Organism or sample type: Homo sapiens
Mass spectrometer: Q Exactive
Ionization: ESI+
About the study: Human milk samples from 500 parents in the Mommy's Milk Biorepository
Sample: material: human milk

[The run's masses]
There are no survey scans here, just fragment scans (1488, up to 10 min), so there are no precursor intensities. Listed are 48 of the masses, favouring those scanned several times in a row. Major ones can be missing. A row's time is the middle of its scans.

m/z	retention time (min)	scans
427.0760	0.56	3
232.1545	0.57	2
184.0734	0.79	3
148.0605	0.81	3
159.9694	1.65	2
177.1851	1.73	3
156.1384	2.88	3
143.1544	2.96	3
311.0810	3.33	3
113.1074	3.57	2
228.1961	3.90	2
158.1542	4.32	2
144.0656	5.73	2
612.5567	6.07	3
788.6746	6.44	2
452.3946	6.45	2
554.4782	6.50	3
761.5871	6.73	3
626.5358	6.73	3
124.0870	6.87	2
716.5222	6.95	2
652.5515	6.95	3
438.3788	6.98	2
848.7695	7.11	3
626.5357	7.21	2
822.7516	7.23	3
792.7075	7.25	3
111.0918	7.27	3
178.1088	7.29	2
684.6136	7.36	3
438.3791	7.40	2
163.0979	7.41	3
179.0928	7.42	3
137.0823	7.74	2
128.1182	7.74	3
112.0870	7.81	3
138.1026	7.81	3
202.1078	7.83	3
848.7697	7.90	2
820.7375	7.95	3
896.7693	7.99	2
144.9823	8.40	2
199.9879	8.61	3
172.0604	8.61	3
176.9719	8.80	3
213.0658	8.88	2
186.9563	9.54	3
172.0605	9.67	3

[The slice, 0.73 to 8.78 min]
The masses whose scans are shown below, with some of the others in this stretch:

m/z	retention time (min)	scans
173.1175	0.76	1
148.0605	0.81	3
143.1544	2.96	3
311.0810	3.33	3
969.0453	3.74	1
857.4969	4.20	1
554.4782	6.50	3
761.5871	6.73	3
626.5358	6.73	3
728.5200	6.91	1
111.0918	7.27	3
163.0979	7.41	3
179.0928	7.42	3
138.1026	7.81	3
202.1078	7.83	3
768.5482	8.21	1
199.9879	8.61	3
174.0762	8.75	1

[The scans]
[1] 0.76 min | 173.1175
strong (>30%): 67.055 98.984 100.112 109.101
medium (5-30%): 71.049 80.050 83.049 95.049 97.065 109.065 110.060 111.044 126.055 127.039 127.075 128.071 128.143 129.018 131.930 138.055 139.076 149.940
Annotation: Likely formula C9H16O3 ([M+H]+, ion C9H17O3+). Some main peaks are unassigned, so the spectrum may be mixed.

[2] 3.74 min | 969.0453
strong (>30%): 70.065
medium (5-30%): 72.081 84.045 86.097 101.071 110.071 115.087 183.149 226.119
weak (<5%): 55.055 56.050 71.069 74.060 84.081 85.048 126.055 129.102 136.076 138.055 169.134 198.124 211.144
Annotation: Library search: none. No formula scored well. Fragments with one fitting formula: 115.087 C5H11N2O+, 110.071 C5H8N3+, 101.071 C4H9N2O+, 86.097 C5H12N+, 84.045 C4H6NO+, 72.081 C4H10N+, 70.065 C4H8N+. Commonly read as 86.097 (leucine or isoleucine immonium), 84.045 (glutamate or glutamine fragment), 70.065 (proline immonium), though other structures fit.

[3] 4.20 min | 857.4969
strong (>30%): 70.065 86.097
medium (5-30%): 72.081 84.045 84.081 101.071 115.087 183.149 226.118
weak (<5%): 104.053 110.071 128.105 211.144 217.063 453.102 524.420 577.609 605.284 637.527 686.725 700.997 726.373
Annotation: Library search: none. No formula scored well. Fragments with one fitting formula: 115.087 C5H11N2O+, 101.071 C4H9N2O+, 86.097 C5H12N+, 84.081 C5H10N+, 84.045 C4H6NO+, 72.081 C4H10N+, 70.065 C4H8N+. Commonly read as 86.097 (leucine or isoleucine immonium), 84.045 (glutamate or glutamine fragment), 70.065 (proline immonium), though other structures fit.

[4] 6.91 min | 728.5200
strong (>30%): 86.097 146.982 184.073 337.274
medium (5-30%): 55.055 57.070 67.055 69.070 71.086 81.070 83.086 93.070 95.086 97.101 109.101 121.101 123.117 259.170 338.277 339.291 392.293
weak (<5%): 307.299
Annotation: Tentative composition C38H76NNaO8P+.
Peaks: m/z 55.055 C4H7+; m/z 57.070 C4H9+; m/z 67.055 C5H7+; m/z 69.070 C5H9+; m/z 71.086 C5H11+; m/z 81.070 C6H9+; m/z 83.086 C6H11+; m/z 86.097 C5H12N+; m/z 93.070 C7H9+; m/z 95.086 C7H11+; m/z 97.101 C7H13+; m/z 109.101 C8H13+; m/z 121.101 C9H13+; m/z 123.117 C9H15+; m/z 146.982 C2H5NaO4P+; m/z 259.170 C17H23O2+; m/z 307.299 C21H39O+; m/z 337.274 C21H37O3+; m/z 339.291 C21H39O3+

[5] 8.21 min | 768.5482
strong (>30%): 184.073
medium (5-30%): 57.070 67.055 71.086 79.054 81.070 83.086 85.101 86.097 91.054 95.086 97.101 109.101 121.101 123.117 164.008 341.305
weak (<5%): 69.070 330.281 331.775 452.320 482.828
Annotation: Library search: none. No formula scored well. Fragments with one fitting formula: 123.117 C9H15+, 121.101 C9H13+, 109.101 C8H13+, 97.101 C7H13+, 95.086 C7H11+, 91.054 C7H7+, 86.097 C5H12N+, 85.101 C6H13+, 83.086 C6H11+, 81.070 C6H9+, 79.054 C6H7+, 71.086 C5H11+, 67.055 C5H7+, 57.070 C4H9+.

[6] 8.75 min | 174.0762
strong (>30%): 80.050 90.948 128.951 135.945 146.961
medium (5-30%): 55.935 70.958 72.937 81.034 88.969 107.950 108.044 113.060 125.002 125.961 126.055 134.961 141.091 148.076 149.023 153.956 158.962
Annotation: Ion formula C7H12NO4+; adduct and structure open. This scan alone may not settle the call. Some main peaks are unassigned, so the spectrum may be mixed.

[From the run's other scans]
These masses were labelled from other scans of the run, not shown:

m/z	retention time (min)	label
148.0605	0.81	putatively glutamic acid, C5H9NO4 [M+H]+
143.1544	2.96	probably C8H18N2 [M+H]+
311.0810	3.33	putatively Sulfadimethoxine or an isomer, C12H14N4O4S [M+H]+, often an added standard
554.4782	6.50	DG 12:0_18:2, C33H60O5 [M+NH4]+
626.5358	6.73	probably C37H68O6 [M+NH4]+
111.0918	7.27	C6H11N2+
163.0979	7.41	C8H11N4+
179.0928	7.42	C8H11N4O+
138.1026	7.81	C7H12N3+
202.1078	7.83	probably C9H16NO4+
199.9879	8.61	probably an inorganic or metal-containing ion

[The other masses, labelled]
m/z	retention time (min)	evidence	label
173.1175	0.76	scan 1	probably C9H16O3 [M+H]+ (the spectrum may be mixed)
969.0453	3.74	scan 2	no label
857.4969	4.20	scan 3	no label
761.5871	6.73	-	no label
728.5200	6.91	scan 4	tentatively C38H76NNaO8P+
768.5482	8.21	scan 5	no label
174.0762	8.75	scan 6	probably C7H12NO4+ (the spectrum may be mixed)